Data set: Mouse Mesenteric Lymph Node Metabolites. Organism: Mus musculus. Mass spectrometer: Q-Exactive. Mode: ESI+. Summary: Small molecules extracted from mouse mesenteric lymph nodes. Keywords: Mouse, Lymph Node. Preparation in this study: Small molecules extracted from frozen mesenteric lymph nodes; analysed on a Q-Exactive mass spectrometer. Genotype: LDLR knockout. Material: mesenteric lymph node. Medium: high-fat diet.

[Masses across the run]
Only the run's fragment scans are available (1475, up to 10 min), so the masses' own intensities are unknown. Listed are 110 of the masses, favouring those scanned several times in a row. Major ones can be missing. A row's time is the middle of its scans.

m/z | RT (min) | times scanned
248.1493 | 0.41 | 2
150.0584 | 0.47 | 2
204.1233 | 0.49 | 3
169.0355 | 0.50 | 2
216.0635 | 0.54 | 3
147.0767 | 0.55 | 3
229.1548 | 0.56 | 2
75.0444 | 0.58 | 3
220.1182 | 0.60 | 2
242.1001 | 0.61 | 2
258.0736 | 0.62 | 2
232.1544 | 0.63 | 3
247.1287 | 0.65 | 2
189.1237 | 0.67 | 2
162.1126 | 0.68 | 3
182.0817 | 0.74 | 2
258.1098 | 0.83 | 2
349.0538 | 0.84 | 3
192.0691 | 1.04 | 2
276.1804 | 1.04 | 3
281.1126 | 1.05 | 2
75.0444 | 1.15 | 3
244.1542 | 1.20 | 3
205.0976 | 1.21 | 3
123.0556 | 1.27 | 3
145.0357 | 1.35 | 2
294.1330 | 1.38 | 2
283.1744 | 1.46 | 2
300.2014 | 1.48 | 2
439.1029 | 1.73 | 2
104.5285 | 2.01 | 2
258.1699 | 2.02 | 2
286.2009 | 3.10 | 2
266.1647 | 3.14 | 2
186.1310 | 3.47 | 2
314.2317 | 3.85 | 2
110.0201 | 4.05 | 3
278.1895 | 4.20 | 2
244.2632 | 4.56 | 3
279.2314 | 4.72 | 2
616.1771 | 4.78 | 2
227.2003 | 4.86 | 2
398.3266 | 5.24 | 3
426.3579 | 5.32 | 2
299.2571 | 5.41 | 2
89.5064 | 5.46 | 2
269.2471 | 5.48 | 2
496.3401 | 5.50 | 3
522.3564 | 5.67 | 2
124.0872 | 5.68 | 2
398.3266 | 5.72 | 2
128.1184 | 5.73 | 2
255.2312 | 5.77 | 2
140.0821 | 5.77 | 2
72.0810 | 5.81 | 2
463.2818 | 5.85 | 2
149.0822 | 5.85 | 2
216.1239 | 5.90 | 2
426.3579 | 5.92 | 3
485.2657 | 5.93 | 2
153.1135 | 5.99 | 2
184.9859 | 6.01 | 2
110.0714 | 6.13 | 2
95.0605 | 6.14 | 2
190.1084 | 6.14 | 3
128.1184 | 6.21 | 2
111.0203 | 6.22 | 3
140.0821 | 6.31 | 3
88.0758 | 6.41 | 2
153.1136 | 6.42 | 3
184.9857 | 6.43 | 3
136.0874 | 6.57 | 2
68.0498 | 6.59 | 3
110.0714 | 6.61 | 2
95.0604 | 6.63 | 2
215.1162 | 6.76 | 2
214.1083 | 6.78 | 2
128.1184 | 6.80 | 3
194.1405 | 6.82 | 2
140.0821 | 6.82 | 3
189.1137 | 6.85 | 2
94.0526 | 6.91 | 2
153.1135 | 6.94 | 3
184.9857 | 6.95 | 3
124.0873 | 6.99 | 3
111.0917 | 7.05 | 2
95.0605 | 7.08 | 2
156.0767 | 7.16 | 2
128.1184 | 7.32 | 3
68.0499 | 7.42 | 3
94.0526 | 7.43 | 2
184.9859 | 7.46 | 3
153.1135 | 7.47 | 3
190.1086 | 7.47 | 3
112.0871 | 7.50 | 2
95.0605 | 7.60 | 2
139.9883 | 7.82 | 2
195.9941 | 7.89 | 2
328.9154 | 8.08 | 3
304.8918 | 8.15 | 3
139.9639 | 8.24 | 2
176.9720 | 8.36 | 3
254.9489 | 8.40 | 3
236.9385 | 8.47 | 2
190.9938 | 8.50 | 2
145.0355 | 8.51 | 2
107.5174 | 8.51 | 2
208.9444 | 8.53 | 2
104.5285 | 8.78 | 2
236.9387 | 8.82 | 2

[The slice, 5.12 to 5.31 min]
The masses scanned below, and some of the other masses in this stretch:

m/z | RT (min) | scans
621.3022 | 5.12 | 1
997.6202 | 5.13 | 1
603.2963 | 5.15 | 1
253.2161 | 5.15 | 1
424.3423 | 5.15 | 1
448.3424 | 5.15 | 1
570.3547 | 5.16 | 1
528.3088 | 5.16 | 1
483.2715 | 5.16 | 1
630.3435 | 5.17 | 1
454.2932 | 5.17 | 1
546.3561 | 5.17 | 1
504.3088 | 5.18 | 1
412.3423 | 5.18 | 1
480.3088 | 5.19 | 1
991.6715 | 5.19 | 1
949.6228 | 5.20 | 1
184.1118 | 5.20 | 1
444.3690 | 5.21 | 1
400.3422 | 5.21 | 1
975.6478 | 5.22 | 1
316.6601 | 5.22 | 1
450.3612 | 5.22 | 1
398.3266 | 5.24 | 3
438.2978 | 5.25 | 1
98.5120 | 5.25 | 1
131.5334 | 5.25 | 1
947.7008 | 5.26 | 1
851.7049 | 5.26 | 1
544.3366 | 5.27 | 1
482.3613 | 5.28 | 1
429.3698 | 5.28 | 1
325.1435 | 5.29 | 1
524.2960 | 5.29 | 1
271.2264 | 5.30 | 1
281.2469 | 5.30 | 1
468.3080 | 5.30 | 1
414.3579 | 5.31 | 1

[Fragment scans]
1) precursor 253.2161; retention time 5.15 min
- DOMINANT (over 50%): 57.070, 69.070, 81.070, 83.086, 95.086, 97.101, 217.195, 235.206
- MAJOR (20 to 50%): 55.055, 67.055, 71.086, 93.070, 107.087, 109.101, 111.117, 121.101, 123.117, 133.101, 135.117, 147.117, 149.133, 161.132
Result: Composition C16H29O2+; not identified further.
Fragment ions: 235.206 = C16H27O+ loss of H2O | 217.195 = C16H25+ loss of 2 H2O | 149.133 = C11H17+ | 135.117 = C10H15+ | 133.101 = C10H13+ | 123.117 = C9H15+ | 121.101 = C9H13+ | 111.117 = C8H15+ | 109.101 = C8H13+ | 97.101 = C7H13+ | 95.086 = C7H11+ | 93.070 = C7H9+ | 83.086 = C6H11+ | 81.070 = C6H9+ | 71.086 = C5H11+ | 69.070 = C5H9+ | 67.055 = C5H7+ | 57.070 = C4H9+ | 55.055 = C4H7+

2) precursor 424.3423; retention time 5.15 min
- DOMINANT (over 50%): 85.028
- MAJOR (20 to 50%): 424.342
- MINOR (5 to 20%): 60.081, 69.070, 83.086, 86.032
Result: Composition C25H46NO4+; not identified further.
Fragment ions: 424.342 = C25H46NO4+ precursor | 85.028 = C4H5O2+ | 83.086 = C6H11+ | 69.070 = C5H9+ | 60.081 = C3H10N+

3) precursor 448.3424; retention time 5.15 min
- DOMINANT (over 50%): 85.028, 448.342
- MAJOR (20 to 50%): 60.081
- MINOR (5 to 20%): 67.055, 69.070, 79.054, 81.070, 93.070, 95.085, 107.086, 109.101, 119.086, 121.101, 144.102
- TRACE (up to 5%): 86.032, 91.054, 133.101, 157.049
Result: [M+H]+ of CAR 20:4, C27H45NO4; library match, given at the level the spectrum supports.
Fragment ions: 448.342 = C27H46NO4+ precursor | 157.049 = C7H9O4+ | 144.102 = C7H14NO2+ | 133.101 = C10H13+ | 121.101 = C9H13+ | 119.086 = C9H11+ | 109.101 = C8H13+ | 107.086 = C8H11+ | 95.085 = C7H11+ | 93.070 = C7H9+ | 91.054 = C7H7+ | 85.028 = C4H5O2+ | 81.070 = C6H9+ | 79.054 = C6H7+ | 69.070 = C5H9+ | 67.055 = C5H7+ | 60.081 = C3H10N+

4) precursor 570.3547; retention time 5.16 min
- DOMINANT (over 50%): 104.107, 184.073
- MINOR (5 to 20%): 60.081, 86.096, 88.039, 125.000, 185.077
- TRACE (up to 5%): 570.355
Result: [M+H]+ of LPC 22:5, C30H52NO7P (rule-based lipid annotation).
Fragment ions: 570.355 = C30H53NO7P+ precursor | 184.073 = C5H15NO4P+ | 125.000 = C2H6O4P+ | 104.107 = C5H14NO+ | 88.039 = C3H6NO2+ | 86.096 = C5H12N+ | 60.081 = C3H10N+

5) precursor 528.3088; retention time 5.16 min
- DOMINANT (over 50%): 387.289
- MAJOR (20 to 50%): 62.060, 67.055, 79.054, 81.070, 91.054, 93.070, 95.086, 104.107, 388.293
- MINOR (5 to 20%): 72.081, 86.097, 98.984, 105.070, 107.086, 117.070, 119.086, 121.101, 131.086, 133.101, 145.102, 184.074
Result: Composition C27H47NO7P+; not identified further. Likely class: Glycerophospholipids.
Fragment ions: 387.289 = C25H39O3+ | 184.074 = C5H15NO4P+ | 145.102 = C11H13+ | 133.101 = C10H13+ | 131.086 = C10H11+ | 121.101 = C9H13+ | 119.086 = C9H11+ | 117.070 = C9H9+ | 107.086 = C8H11+ | 105.070 = C8H9+ | 104.107 = C5H14NO+ | 98.984 = H4O4P+ | 95.086 = C7H11+ | 93.070 = C7H9+ | 91.054 = C7H7+ | 86.097 = C5H12N+ | 81.070 = C6H9+ | 79.054 = C6H7+ | 72.081 = C4H10N+ | 67.055 = C5H7+ | 62.060 = C2H8NO+

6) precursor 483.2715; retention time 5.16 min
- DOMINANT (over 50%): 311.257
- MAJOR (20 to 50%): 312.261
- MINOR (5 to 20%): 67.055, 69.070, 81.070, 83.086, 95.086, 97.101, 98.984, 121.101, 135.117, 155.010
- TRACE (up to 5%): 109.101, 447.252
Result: Tentatively the lipid LPG 16:1 (C22H43O9P, [M+H]+).
Fragment ions: 447.252 = C22H40O7P+ loss of 2 H2O | 311.257 = C19H35O3+ | 155.010 = C3H8O5P+ | 135.117 = C10H15+ | 121.101 = C9H13+ | 109.101 = C8H13+ | 98.984 = H4O4P+ | 97.101 = C7H13+ | 95.086 = C7H11+ | 83.086 = C6H11+ | 81.070 = C6H9+ | 69.070 = C5H9+ | 67.055 = C5H7+

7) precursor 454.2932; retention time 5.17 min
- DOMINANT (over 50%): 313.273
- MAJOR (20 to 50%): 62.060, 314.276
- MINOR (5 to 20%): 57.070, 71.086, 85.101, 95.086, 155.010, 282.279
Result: Level 3: LPE 16:0 | C21H44NO7P | [M+H]+.
Fragment ions: 313.273 = C19H37O3+ | 282.279 = C18H36NO+ | 155.010 = C3H8O5P+ | 95.086 = C7H11+ | 85.101 = C6H13+ | 71.086 = C5H11+ | 62.060 = C2H8NO+ | 57.070 = C4H9+

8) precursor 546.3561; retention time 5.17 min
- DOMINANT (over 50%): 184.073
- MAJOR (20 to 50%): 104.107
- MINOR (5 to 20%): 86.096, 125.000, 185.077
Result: Level 3: LPC 20:3 | C28H52NO7P | [M+H]+.
Fragment ions: 184.073 = C5H15NO4P+ | 125.000 = C2H6O4P+ | 104.107 = C5H14NO+ | 86.096 = C5H12N+

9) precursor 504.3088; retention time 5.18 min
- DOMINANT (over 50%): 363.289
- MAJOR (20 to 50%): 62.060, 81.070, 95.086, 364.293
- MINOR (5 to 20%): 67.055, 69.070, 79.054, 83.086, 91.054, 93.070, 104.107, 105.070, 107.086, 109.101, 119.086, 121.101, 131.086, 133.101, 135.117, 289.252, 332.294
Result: LPE 20:3, C25H46NO7P, [M+H]+; lysophosphatidylethanolamine by its class-specific fragments.
Fragment ions: 363.289 = C23H39O3+ | 332.294 = C22H38NO+ | 289.252 = C20H33O+ | 135.117 = C10H15+ | 133.101 = C10H13+ | 131.086 = C10H11+ | 121.101 = C9H13+ | 119.086 = C9H11+ | 109.101 = C8H13+ | 107.086 = C8H11+ | 105.070 = C8H9+ | 95.086 = C7H11+ | 93.070 = C7H9+ | 91.054 = C7H7+ | 83.086 = C6H11+ | 81.070 = C6H9+ | 79.054 = C6H7+ | 69.070 = C5H9+ | 67.055 = C5H7+ | 62.060 = C2H8NO+

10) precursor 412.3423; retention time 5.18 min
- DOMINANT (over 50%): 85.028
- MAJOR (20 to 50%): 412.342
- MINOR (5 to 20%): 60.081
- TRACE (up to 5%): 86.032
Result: Level 3: CAR 17:1 | C24H45NO4 | [M+H]+.
Fragment ions: 412.342 = C24H46NO4+ precursor | 85.028 = C4H5O2+ | 60.081 = C3H10N+

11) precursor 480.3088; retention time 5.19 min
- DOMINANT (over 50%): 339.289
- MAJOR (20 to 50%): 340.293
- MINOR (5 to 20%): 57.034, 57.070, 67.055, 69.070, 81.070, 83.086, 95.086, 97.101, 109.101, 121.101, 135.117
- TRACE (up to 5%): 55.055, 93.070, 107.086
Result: Lipid: LPE 18:1 (C23H46NO7P, [M+H]+).
Fragment ions: 339.289 = C21H39O3+ | 135.117 = C10H15+ | 121.101 = C9H13+ | 109.101 = C8H13+ | 107.086 = C8H11+ | 97.101 = C7H13+ | 95.086 = C7H11+ | 93.070 = C7H9+ | 83.086 = C6H11+ | 81.070 = C6H9+ | 69.070 = C5H9+ | 67.055 = C5H7+ | 57.070 = C4H9+ | 57.034 = C3H5O+ | 55.055 = C4H7+

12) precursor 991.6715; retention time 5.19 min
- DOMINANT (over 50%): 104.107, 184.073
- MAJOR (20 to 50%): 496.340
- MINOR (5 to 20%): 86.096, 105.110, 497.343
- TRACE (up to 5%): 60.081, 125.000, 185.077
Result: Composition C48H101N2O14P2+; not identified further.
Fragment ions: 184.073 = C5H15NO4P+ | 125.000 = C2H6O4P+ | 104.107 = C5H14NO+ | 86.096 = C5H12N+ | 60.081 = C3H10N+

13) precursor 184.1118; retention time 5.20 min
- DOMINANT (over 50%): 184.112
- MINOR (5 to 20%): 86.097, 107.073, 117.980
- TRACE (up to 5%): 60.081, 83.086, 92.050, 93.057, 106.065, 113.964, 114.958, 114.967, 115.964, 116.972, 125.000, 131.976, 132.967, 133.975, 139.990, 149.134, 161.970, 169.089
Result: Ion formula probably C13H14N+.

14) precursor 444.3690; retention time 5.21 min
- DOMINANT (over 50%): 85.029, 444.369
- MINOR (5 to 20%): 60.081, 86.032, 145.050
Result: Lipid: CAR 18:0;O (C25H49NO5, [M+H]+).
Fragment ions: 444.369 = C25H50NO5+ precursor | 145.050 = C6H9O4+ | 85.029 = C4H5O2+ | 60.081 = C3H10N+

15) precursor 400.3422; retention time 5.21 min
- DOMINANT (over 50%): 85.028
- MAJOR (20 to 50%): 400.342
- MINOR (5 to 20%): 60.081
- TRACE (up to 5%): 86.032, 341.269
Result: Composition C23H46NO4+; not identified further. Likely class: Fatty Acyls.
Fragment ions: 400.342 = C23H46NO4+ precursor | 341.269 = C20H37O4+ loss of C3H9N | 85.028 = C4H5O2+ | 60.081 = C3H10N+

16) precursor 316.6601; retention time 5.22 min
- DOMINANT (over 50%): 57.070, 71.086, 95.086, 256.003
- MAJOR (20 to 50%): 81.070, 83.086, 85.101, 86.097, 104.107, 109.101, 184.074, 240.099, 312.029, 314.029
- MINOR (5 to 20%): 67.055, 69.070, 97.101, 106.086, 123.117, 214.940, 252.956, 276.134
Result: Fragments with one fitting formula: 109.101 C8H13+, 106.086 C4H12NO2+, 104.107 C5H14NO+, 97.101 C7H13+, 95.086 C7H11+, 86.097 C5H12N+, 85.101 C6H13+, 83.086 C6H11+, 81.070 C6H9+, 71.086 C5H11+, 69.070 C5H9+, 67.055 C5H7+, 57.070 C4H9+. Formula: undetermined. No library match.

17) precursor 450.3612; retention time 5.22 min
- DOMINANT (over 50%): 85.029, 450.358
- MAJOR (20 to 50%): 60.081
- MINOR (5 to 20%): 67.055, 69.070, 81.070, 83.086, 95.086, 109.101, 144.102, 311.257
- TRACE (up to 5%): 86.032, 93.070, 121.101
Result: Ion C27H48NO4+, likely [M]+ of C27H48NO4; structure open.
Fragment ions: 450.358 = C27H48NO4+ precursor | 311.257 = C19H35O3+ | 144.102 = C7H14NO2+ | 121.101 = C9H13+ | 109.101 = C8H13+ | 95.086 = C7H11+ | 93.070 = C7H9+ | 85.029 = C4H5O2+ | 83.086 = C6H11+ | 81.070 = C6H9+ | 69.070 = C5H9+ | 67.055 = C5H7+ | 60.081 = C3H10N+

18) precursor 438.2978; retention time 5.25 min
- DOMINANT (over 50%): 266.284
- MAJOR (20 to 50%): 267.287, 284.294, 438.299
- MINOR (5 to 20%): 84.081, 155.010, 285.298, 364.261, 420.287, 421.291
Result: [M+H]+ of C21H44NO6P. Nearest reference: LPE O-16:1; the fit is partial.
Fragment ions: 438.299 = C21H45NO6P+ precursor | 420.287 = C21H43NO5P+ loss of H2O | 364.261 = C18H39NO4P+ loss of C3H6O2 | 284.294 = C18H38NO+ | 266.284 = C18H36N+ | 155.010 = C3H8O5P+ | 84.081 = C5H10N+

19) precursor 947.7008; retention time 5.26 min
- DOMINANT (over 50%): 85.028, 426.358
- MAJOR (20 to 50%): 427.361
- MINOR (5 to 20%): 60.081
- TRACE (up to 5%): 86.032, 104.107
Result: Fragments with one fitting formula: 85.028 C4H5O2+, 60.081 C3H10N+. Formula: undetermined. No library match.

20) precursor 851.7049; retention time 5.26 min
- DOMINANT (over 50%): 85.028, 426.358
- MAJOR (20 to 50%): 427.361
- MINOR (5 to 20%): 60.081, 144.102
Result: Possibly a dimer of the ion at 426.358. Fragments with one fitting formula: 85.028 C4H5O2+, 60.081 C3H10N+. Formula: undetermined. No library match.

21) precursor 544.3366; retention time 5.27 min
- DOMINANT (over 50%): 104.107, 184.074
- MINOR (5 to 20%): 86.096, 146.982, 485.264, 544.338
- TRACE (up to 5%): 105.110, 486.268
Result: Ion C26H52NNaO7P+, likely [M+Na]+ of C26H52NO7P; structure open.
Fragment ions: 544.338 = C26H52NNaO7P+ precursor | 485.264 = C23H43NaO7P+ loss of C3H9N | 146.982 = C2H5NaO4P+ | 104.107 = C5H14NO+ | 86.096 = C5H12N+

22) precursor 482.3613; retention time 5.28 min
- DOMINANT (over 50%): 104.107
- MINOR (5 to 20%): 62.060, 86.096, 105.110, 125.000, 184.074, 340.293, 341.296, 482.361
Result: Level 3: C24H52NO6P | [M+H]+ | LPC O-16:0 or isomer.
Fragment ions: 482.361 = C24H53NO6P+ precursor | 184.074 = C5H15NO4P+ | 125.000 = C2H6O4P+ | 104.107 = C5H14NO+ | 86.096 = C5H12N+

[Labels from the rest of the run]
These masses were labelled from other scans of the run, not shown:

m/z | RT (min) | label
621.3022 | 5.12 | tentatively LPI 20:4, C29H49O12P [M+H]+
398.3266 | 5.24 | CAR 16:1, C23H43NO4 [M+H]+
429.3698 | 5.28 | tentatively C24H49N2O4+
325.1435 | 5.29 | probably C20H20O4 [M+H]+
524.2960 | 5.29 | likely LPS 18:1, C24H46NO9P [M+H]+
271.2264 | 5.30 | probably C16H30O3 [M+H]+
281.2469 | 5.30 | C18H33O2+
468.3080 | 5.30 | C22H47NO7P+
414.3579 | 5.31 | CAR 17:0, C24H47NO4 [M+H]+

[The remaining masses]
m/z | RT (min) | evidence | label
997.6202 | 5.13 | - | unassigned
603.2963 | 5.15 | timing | probably [M+H-H2O]+ of the molecule that gives 621.3022 (tentatively LPI 20:4)
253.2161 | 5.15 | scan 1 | C16H29O2+
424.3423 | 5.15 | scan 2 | C25H46NO4+
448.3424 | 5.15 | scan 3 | putatively CAR 20:4, C27H45NO4 [M+H]+
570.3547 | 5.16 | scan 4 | LPC 22:5, C30H52NO7P [M+H]+
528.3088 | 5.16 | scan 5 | C27H47NO7P+
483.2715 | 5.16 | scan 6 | tentatively LPG 16:1, C22H43O9P [M+H]+
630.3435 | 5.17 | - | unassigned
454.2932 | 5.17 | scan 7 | LPE 16:0, C21H44NO7P [M+H]+
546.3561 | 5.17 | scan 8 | LPC 20:3, C28H52NO7P [M+H]+
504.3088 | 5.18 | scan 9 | LPE 20:3, C25H46NO7P [M+H]+
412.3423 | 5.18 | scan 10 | CAR 17:1, C24H45NO4 [M+H]+
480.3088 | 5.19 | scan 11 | LPE 18:1, C23H46NO7P [M+H]+
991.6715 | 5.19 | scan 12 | C48H101N2O14P2+
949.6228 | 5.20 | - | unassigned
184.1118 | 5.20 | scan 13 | tentatively C13H14N+
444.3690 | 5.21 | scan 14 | CAR 18:0;O, C25H49NO5 [M+H]+
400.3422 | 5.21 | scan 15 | C23H46NO4+
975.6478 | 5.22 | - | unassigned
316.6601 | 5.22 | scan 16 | unassigned
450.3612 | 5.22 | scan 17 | probably C27H48NO4 [M]+
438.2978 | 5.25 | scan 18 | tentatively LPE O-16:1 or an isomer, C21H44NO6P [M+H]+
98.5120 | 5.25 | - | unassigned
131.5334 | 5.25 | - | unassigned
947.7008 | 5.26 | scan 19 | unassigned
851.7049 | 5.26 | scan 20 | unassigned
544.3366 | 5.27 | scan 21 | probably C26H52NO7P [M+Na]+
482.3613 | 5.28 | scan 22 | tentatively LPC O-16:0 or an isomer, C24H52NO6P [M+H]+

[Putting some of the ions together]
- At 5.12 min, 2 masses probably come from one molecule, tentatively LPI 20:4 (C29H49O12P): 621.3022 [M+H]+ and 603.2963 [M+H-H2O]+.